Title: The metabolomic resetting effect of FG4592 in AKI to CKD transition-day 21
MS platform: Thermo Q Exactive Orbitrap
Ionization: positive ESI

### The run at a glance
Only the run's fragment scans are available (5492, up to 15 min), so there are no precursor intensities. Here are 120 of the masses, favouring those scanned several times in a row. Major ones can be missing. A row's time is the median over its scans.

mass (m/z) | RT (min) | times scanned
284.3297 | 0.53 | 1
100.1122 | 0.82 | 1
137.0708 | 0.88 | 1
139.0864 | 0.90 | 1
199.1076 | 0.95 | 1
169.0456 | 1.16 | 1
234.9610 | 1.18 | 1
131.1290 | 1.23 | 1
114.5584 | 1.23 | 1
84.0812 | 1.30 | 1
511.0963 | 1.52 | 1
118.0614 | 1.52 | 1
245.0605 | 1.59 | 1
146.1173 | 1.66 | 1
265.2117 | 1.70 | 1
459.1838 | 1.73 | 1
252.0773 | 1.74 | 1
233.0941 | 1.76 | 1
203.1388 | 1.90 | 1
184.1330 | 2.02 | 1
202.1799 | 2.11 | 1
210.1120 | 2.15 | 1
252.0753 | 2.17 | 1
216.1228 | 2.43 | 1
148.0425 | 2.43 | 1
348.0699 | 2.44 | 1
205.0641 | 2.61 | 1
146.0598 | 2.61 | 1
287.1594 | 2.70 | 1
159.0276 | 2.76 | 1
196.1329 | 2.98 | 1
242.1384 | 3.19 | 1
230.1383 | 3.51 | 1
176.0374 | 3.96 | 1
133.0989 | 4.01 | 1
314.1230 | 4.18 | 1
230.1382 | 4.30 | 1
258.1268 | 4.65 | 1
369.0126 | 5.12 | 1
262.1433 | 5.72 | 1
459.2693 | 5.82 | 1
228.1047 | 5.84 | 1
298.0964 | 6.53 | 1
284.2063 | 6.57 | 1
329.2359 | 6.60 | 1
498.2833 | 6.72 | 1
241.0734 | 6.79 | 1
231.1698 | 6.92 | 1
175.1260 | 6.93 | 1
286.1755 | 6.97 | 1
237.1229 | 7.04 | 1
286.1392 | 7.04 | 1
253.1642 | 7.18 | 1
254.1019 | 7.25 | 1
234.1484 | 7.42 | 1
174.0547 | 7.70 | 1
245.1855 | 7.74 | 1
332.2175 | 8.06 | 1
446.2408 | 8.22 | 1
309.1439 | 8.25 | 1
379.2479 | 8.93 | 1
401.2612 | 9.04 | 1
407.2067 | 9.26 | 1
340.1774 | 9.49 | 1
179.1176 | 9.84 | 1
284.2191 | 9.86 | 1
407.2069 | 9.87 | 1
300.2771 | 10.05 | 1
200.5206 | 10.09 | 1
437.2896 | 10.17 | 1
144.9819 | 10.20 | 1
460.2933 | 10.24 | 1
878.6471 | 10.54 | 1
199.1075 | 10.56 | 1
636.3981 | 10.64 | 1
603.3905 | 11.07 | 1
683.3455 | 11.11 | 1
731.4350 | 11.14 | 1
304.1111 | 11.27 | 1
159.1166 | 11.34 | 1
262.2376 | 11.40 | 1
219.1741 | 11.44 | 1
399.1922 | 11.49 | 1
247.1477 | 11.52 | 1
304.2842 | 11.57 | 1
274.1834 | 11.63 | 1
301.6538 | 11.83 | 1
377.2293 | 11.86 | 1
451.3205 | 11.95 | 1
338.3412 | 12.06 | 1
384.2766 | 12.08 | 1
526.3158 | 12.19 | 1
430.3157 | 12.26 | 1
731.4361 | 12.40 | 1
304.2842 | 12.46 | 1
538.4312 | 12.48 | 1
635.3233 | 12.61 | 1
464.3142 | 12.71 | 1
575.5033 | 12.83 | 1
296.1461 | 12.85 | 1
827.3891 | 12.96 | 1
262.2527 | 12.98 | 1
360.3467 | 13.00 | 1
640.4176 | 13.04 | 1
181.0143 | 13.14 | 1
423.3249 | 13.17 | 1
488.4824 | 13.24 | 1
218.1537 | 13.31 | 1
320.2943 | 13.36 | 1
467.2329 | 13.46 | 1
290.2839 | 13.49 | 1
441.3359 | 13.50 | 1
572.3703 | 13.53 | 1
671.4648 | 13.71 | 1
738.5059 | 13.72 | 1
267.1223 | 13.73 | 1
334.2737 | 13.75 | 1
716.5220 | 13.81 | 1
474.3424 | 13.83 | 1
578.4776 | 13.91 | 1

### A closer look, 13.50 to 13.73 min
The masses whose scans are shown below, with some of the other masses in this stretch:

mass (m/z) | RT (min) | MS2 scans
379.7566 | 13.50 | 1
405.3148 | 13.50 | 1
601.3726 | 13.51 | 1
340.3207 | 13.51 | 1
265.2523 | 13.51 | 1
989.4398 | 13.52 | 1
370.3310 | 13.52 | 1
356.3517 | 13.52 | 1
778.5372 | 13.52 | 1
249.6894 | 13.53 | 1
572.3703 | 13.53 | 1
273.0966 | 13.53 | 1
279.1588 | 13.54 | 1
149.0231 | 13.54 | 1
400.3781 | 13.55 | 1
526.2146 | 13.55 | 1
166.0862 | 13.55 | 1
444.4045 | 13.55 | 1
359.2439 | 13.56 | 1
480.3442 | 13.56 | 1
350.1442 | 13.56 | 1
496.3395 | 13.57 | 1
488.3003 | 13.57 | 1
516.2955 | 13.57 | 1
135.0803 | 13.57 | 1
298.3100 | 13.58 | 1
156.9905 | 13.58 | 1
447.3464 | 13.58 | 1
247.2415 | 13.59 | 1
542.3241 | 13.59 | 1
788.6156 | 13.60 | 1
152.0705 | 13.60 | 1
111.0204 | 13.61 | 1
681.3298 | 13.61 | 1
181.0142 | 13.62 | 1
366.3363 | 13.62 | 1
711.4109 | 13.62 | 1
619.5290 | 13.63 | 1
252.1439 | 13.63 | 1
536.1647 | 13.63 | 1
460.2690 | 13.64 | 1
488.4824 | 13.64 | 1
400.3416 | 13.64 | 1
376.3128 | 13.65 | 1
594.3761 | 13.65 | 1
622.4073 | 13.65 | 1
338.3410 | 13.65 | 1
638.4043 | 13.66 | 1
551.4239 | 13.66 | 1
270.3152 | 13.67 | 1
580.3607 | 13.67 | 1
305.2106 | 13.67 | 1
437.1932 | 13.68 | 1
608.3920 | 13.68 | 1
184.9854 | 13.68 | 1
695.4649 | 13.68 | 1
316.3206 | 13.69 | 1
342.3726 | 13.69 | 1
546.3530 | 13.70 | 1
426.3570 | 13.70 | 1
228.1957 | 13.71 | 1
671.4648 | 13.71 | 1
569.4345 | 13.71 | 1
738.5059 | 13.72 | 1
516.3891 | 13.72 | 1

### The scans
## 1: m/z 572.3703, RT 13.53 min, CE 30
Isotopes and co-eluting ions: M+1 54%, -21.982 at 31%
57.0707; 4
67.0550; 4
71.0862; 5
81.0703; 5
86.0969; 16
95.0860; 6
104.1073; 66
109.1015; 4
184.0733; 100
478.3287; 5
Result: [M+H]+ of LPC 22:4, C30H54NO7P (rule-based lipid annotation).
Peaks: 478.3287 C24H49NO6P+ (loss of C6H6O) | 184.0733 C5H15NO4P+ | 109.1015 C8H13+ | 104.1073 C5H14NO+ | 95.0860 C7H11+ | 86.0969 C5H12N+ | 81.0703 C6H9+ | 71.0862 C5H11+ | 57.0707 C4H9+

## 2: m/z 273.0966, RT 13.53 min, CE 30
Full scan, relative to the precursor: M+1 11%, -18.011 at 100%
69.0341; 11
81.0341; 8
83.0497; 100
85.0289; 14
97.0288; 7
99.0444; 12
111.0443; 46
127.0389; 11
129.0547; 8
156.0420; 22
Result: The ion is C12H17O7+.
Peaks: 156.0420 C7H8O4+• | 129.0547 C6H9O3+ (loss of C6H8O4) | 127.0389 C6H7O3+ (loss of C6H10O4) | 111.0443 C6H7O2+ (loss of C6H10O5) | 99.0444 C5H7O2+ (loss of C7H10O5) | 97.0288 C5H5O2+ (loss of C7H12O5) | 85.0289 C4H5O2+ (loss of C8H12O5) | 83.0497 C5H7O+ (loss of C7H10O6) | 81.0341 C5H5O+ (loss of C7H12O6) | 69.0341 C4H5O+

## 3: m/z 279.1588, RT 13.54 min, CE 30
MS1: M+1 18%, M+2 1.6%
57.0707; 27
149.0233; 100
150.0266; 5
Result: [M+H]+ of C16H22O4; a weak lead is Dibutyl phthalate, CCCCOC(=O)c1ccccc1C(=O)OCCCC or something close to it. Likely class: Benzene and substituted derivatives.
Peaks: 149.0233 C8H5O3+ (loss of C8H18O) | 57.0707 C4H9+

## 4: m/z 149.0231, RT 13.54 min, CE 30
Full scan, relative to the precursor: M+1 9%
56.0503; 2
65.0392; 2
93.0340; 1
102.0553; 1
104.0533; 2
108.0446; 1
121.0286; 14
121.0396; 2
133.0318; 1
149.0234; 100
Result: The ion is C8H5O3+. May be an in-source fragment.
Peaks: 149.0234 precursor | 121.0286 C7H5O2+ (loss of CO) | 93.0340 C6H5O+ (loss of C2O2) | 65.0392 C5H5+ (loss of C3O3)

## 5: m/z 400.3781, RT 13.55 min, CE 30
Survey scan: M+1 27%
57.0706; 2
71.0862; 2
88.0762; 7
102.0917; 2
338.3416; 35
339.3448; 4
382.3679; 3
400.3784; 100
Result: [M+H]+ of C24H49NO3; a weak lead is CCCCCCCCC=CCCCCCCCCN(CCO)CCOCCO or something close to it.
Peaks: 400.3784 precursor | 382.3679 C24H48NO2+ (loss of H2O) | 338.3416 C22H44NO+ (loss of C2H6O2) | 102.0917 C5H12NO+ | 88.0762 C4H10NO+ | 71.0862 C5H11+ | 57.0706 C4H9+

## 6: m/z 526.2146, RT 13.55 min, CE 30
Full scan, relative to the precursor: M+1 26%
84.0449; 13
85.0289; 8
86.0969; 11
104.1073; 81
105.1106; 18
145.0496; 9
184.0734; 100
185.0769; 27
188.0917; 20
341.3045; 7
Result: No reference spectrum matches. No confident formula. Fragments with one fitting formula: 104.1073 C5H14NO+, 86.0969 C5H12N+, 85.0289 C4H5O2+, 84.0449 C4H6NO+.

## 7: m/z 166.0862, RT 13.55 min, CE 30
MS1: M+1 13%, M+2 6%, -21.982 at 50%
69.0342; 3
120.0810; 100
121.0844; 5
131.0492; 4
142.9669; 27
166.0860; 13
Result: The ion is C9H12NO2+. Likely class: Carboxylic acids and derivatives.
Peaks: 166.0860 precursor | 131.0492 C9H7O+ (loss of H2O + NH3) | 120.0810 C8H10N+ (loss of CH2O2)

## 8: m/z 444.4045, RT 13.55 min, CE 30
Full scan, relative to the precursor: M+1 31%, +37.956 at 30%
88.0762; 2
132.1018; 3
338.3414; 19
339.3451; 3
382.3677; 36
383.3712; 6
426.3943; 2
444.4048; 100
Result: The ion is C26H54NO4+.
Peaks: 444.4048 precursor | 426.3943 C26H52NO3+ (loss of H2O) | 382.3677 C24H48NO2+ (loss of C2H6O2) | 338.3414 C22H44NO+ (loss of C4H10O3) | 132.1018 C6H14NO2+ | 88.0762 C4H10NO+
Structure candidates for C26H53NO4 [M+H]+, most likely first: 17% CCCCCCCCC=CCCCCCCCCN(CCOCCO)CCOCCO | 83% none of these

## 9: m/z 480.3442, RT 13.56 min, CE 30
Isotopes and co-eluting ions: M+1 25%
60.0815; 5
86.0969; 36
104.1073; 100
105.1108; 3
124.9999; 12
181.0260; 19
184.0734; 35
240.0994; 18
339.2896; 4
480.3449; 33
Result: Ion C24H51NO6P+, likely [M+H]+ of C24H50NO6P; structure open. Likely class: Glycerophospholipids.
Peaks: 480.3449 precursor | 339.2896 C21H39O3+ | 240.0994 C8H19NO5P+ | 184.0734 C5H15NO4P+ | 181.0260 C5H10O5P+ | 124.9999 C2H6O4P+ | 104.1073 C5H14NO+ | 86.0969 C5H12N+ | 60.0815 C3H10N+

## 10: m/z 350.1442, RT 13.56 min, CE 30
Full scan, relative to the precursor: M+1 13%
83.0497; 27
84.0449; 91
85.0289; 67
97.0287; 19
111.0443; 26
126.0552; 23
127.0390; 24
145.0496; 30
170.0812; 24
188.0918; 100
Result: The ion is C14H24NO9+. Likely class: Organooxygen compounds.
Peaks: 188.0918 C8H14NO4+ (loss of C6H10O5) | 170.0812 C8H12NO3+ (loss of C6H12O6) | 145.0496 C6H9O4+ | 127.0390 C6H7O3+ | 126.0552 C6H8NO2+ | 111.0443 C6H7O2+ | 97.0287 C5H5O2+ | 85.0289 C4H5O2+ | 84.0449 C4H6NO+ | 83.0497 C5H7O+

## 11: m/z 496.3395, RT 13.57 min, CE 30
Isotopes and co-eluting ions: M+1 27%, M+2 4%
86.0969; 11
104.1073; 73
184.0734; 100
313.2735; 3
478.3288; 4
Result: Fragments are those of a lysophosphatidylcholine. Mass fits LPC 16:0, C24H50NO7P, as [M+H]+.
Peaks: 478.3288 C24H49NO6P+ (loss of H2O) | 184.0734 C5H15NO4P+ | 104.1073 C5H14NO+ | 86.0969 C5H12N+

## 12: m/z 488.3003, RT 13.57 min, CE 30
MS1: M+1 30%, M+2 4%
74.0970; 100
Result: Ion formula probably C28H42NO6+.
Peaks: 74.0970 C4H12N+

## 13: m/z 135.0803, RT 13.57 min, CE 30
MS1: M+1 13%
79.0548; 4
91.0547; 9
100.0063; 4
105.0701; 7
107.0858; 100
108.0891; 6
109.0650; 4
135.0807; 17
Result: The ion is C9H11O+. Likely class: Benzene and substituted derivatives.
Peaks: 135.0807 precursor | 109.0650 C7H9O+ (loss of C2H2) | 107.0858 C8H11+ (loss of CO) | 105.0701 C8H9+ (loss of CH2O) | 91.0547 C7H7+ (loss of C2H4O)

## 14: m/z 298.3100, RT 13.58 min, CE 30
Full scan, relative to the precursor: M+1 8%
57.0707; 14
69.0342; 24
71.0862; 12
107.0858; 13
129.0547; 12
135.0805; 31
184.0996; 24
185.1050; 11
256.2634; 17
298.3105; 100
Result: Ion C19H40NO+, likely [M+H]+ of C19H39NO; structure open. This scan alone may not settle the call.
Peaks: 298.3105 precursor | 256.2634 C16H34NO+ (loss of C3H6) | 107.0858 C8H11+ | 71.0862 C5H11+ | 69.0342 C4H5O+ | 57.0707 C4H9+

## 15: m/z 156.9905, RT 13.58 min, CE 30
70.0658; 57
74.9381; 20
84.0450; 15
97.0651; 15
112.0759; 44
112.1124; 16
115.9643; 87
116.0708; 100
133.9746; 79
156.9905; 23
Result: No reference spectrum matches. No confident formula.

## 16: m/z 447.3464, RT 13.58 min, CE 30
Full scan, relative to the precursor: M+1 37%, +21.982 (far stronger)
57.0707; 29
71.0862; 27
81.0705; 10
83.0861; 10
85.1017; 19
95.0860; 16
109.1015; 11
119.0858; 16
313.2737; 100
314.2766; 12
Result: Ion formula probably C28H47O4+.
Peaks: 313.2737 C19H37O3+ (loss of C9H10O) | 119.0858 C9H11+ | 109.1015 C8H13+ | 95.0860 C7H11+ | 85.1017 C6H13+ | 83.0861 C6H11+ | 81.0705 C6H9+ | 71.0862 C5H11+ | 57.0707 C4H9+

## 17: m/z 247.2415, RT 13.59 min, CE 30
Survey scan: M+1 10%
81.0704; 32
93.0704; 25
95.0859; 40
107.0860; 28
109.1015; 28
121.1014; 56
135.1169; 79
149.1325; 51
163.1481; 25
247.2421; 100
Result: The ion is C18H31+.
Peaks: 247.2421 precursor | 163.1481 C12H19+ (loss of C6H12) | 149.1325 C11H17+ (loss of C7H14) | 135.1169 C10H15+ (loss of C8H16) | 121.1014 C9H13+ (loss of C9H18) | 109.1015 C8H13+ (loss of C10H18) | 107.0860 C8H11+ (loss of C10H20) | 95.0859 C7H11+ (loss of C11H20) | 93.0704 C7H9+ (loss of C11H22) | 81.0704 C6H9+ (loss of C12H22)

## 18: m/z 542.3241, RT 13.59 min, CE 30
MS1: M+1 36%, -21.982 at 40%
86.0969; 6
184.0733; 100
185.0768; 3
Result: The ion is C28H49NO7P+. Likely class: Glycerophospholipids.
Peaks: 184.0733 C5H15NO4P+ | 86.0969 C5H12N+

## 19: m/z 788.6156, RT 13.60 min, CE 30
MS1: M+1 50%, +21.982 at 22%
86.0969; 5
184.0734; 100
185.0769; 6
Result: Fragments are those of a phosphatidylcholine. Mass fits PC 36:1, C44H86NO8P, as [M+H]+.
Peaks: 184.0734 C5H15NO4P+ | 86.0969 C5H12N+

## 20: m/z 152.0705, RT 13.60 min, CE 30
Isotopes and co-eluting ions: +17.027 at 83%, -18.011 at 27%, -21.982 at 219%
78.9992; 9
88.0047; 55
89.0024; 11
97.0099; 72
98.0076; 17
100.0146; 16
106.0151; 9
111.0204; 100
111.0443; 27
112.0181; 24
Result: Ion formula probably C8H10NO2+. Some main peaks are unassigned, so the spectrum may be mixed.

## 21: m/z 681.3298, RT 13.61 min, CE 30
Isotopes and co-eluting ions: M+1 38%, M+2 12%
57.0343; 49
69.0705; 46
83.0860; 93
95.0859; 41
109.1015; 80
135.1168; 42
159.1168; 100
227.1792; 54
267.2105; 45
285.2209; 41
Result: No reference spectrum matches. No confident formula. Fragments with one fitting formula: 159.1168 C12H15+, 135.1168 C10H15+, 109.1015 C8H13+, 95.0859 C7H11+, 83.0860 C6H11+, 69.0705 C5H9+.

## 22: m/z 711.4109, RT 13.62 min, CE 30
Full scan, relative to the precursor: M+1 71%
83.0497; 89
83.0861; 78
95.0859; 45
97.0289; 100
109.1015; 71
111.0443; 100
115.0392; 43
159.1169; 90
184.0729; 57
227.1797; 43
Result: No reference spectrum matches. No confident formula. Fragments with one fitting formula: 159.1169 C12H15+, 115.0392 C5H7O3+, 111.0443 C6H7O2+, 109.1015 C8H13+, 97.0289 C5H5O2+, 95.0859 C7H11+, 83.0861 C6H11+, 83.0497 C5H7O+.

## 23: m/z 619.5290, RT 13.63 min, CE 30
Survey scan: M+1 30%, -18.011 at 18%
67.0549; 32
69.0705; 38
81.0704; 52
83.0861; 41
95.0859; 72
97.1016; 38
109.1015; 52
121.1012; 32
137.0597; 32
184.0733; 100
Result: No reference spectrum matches. No confident formula. Fragments with one fitting formula: 121.1012 C9H13+, 109.1015 C8H13+, 97.1016 C7H13+, 95.0859 C7H11+, 83.0861 C6H11+, 81.0704 C6H9+, 69.0705 C5H9+, 67.0549 C5H7+.

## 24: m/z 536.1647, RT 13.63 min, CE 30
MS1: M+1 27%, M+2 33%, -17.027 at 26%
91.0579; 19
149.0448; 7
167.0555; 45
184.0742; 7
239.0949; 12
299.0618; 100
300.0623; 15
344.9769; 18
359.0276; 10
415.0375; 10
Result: Reads as siloxane background ion.

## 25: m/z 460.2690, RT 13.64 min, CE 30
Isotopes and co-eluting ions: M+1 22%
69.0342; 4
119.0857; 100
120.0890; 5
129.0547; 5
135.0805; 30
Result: Level 4: C26H38NO6+.
Peaks: 135.0805 C9H11O+ | 129.0547 C6H9O3+ | 119.0857 C9H11+

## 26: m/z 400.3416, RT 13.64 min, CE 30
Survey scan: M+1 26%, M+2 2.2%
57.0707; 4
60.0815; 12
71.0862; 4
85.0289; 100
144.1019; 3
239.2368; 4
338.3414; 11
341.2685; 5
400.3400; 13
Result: The ion is C23H46NO4+. Likely class: Fatty Acyls.
Peaks: 400.3400 precursor | 341.2685 C20H37O4+ (loss of C3H9N) | 338.3414 C22H44NO+ (loss of CH2O3) | 85.0289 C4H5O2+ | 60.0815 C3H10N+ | 57.0707 C4H9+

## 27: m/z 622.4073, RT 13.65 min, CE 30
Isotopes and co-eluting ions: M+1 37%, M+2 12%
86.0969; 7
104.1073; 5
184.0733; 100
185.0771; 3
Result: Ion C31H61NO9P+, likely [M]+ of C31H61NO9P; structure open. Likely class: Glycerophospholipids.
Peaks: 184.0733 C5H15NO4P+ | 104.1073 C5H14NO+ | 86.0969 C5H12N+

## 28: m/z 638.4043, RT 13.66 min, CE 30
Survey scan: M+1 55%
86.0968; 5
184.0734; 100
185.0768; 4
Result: A weak lead: PC 23:1;O2, C31H60NO10P, [M+H]+.
Peaks: 184.0734 C5H15NO4P+ | 86.0968 C5H12N+

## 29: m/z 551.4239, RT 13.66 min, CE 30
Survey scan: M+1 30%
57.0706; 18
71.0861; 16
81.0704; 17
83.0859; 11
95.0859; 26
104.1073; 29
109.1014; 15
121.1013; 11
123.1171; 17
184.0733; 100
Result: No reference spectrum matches. No confident formula. Fragments with one fitting formula: 123.1171 C9H15+, 121.1013 C9H13+, 109.1014 C8H13+, 104.1073 C5H14NO+, 95.0859 C7H11+, 83.0859 C6H11+, 81.0704 C6H9+, 71.0861 C5H11+.

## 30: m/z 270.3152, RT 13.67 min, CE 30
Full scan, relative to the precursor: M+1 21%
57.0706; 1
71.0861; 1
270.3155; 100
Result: The ion is C18H40N+. Likely class: Organonitrogen compounds.
Peaks: 270.3155 precursor | 71.0861 C5H11+ (loss of C13H29N) | 57.0706 C4H9+

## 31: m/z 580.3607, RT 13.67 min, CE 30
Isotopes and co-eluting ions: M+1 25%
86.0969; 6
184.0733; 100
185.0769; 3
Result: Ion C28H55NO9P+, likely [M+H]+ of C28H54NO9P; structure open. Likely class: Glycerophospholipids.
Peaks: 184.0733 C5H15NO4P+ | 86.0969 C5H12N+

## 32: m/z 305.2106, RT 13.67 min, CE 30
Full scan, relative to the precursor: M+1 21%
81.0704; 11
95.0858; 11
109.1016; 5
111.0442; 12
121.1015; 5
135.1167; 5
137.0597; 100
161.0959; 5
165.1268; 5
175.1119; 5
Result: The ion is C19H29O3+.
Peaks: 175.1119 C12H15O+ (loss of C7H14O2) | 165.1268 C11H17O+ (loss of C8H12O2) | 161.0959 C11H13O+ (loss of C8H16O2) | 137.0597 C8H9O2+ (loss of C11H20O) | 135.1167 C10H15+ (loss of C9H14O3) | 121.1015 C9H13+ (loss of C10H16O3) | 111.0442 C6H7O2+ (loss of C13H22O) | 109.1016 C8H13+ (loss of C11H16O3) | 95.0858 C7H11+ | 81.0704 C6H9+

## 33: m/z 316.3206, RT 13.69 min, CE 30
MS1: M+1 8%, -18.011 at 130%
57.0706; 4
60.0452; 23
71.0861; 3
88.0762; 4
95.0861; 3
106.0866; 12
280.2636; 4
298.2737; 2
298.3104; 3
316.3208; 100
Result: The ion is C19H42NO2+.
Peaks: 316.3208 precursor | 298.3104 C19H40NO+ (loss of H2O) | 106.0866 C4H12NO2+ | 95.0861 C7H11+ | 88.0762 C4H10NO+ | 71.0861 C5H11+ | 60.0452 C2H6NO+ | 57.0706 C4H9+
Structure candidates for C19H41NO2 [M+H]+, most likely first: 45% 2-[2-hydroxyethyl(pentadecyl)amino]ethanol, CCCCCCCCCCCCCCCN(CCO)CCO | 55% none of these

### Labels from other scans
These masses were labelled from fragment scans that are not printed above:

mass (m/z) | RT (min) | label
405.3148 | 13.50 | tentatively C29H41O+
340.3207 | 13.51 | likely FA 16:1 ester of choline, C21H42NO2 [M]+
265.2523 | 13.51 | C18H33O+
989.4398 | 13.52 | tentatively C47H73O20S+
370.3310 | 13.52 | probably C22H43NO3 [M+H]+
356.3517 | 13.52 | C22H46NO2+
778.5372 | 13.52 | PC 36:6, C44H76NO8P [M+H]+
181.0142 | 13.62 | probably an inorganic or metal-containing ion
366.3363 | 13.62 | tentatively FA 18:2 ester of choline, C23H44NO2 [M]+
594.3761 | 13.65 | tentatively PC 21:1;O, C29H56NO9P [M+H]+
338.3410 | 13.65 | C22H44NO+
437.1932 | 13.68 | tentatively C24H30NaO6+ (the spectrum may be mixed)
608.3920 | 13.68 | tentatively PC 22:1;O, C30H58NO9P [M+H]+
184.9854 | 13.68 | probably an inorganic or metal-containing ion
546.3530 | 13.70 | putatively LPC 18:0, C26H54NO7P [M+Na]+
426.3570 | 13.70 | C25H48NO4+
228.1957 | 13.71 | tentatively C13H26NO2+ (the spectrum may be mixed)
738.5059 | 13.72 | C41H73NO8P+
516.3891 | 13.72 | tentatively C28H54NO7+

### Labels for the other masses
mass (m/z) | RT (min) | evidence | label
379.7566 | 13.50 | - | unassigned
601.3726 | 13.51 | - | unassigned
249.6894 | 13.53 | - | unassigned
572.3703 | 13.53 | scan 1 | LPC 22:4, C30H54NO7P [M+H]+
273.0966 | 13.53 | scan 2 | C12H17O7+
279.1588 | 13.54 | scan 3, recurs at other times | tentatively Dibutyl phthalate or an isomer, C16H22O4 [M+H]+, usually a lab contaminant (perhaps background, or a peak's tail)
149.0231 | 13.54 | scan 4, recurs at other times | C8H5O3+ (perhaps background, or a peak's tail)
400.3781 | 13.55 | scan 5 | tentatively CCCCCCCCC=CCCCCCCCCN(CCO)CCOCCO or an isomer, C24H49NO3 [M+H]+, usually a lab contaminant
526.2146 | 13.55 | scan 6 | unassigned
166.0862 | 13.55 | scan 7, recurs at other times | C9H12NO2+ (perhaps background, or a peak's tail)
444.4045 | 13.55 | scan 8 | C26H54NO4+
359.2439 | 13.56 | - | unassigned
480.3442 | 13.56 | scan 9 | probably C24H50NO6P [M+H]+
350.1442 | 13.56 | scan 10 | C14H24NO9+
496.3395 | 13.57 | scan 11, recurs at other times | LPC 16:0, C24H50NO7P [M+H]+ (perhaps background, or a peak's tail)
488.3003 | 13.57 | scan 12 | tentatively C28H42NO6+
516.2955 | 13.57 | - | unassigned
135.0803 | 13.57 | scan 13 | C9H11O+
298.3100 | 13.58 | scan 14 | probably C19H39NO [M+H]+
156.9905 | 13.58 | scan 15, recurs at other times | unassigned (perhaps background, or a peak's tail)
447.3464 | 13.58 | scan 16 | tentatively C28H47O4+
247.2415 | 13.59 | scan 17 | C18H31+
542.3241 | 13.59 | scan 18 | C28H49NO7P+
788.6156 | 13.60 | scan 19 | PC 36:1, C44H86NO8P [M+H]+
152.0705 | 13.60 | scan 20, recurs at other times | tentatively C8H10NO2+ (the spectrum may be mixed) (perhaps background, or a peak's tail)
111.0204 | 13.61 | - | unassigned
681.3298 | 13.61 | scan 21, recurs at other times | unassigned (perhaps background, or a peak's tail)
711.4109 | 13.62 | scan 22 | unassigned
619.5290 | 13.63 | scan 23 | unassigned
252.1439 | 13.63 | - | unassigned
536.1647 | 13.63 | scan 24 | probably a siloxane background ion
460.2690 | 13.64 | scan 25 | C26H38NO6+
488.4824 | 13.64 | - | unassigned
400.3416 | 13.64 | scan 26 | C23H46NO4+
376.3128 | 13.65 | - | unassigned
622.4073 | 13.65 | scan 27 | probably C31H61NO9P [M]+
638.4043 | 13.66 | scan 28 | tentatively PC 23:1;O2, C31H60NO10P [M+H]+
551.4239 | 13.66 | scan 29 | unassigned
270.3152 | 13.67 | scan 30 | C18H40N+
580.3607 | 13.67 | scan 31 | probably C28H54NO9P [M+H]+
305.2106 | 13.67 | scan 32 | C19H29O3+
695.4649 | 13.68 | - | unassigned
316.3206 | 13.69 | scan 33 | C19H42NO2+
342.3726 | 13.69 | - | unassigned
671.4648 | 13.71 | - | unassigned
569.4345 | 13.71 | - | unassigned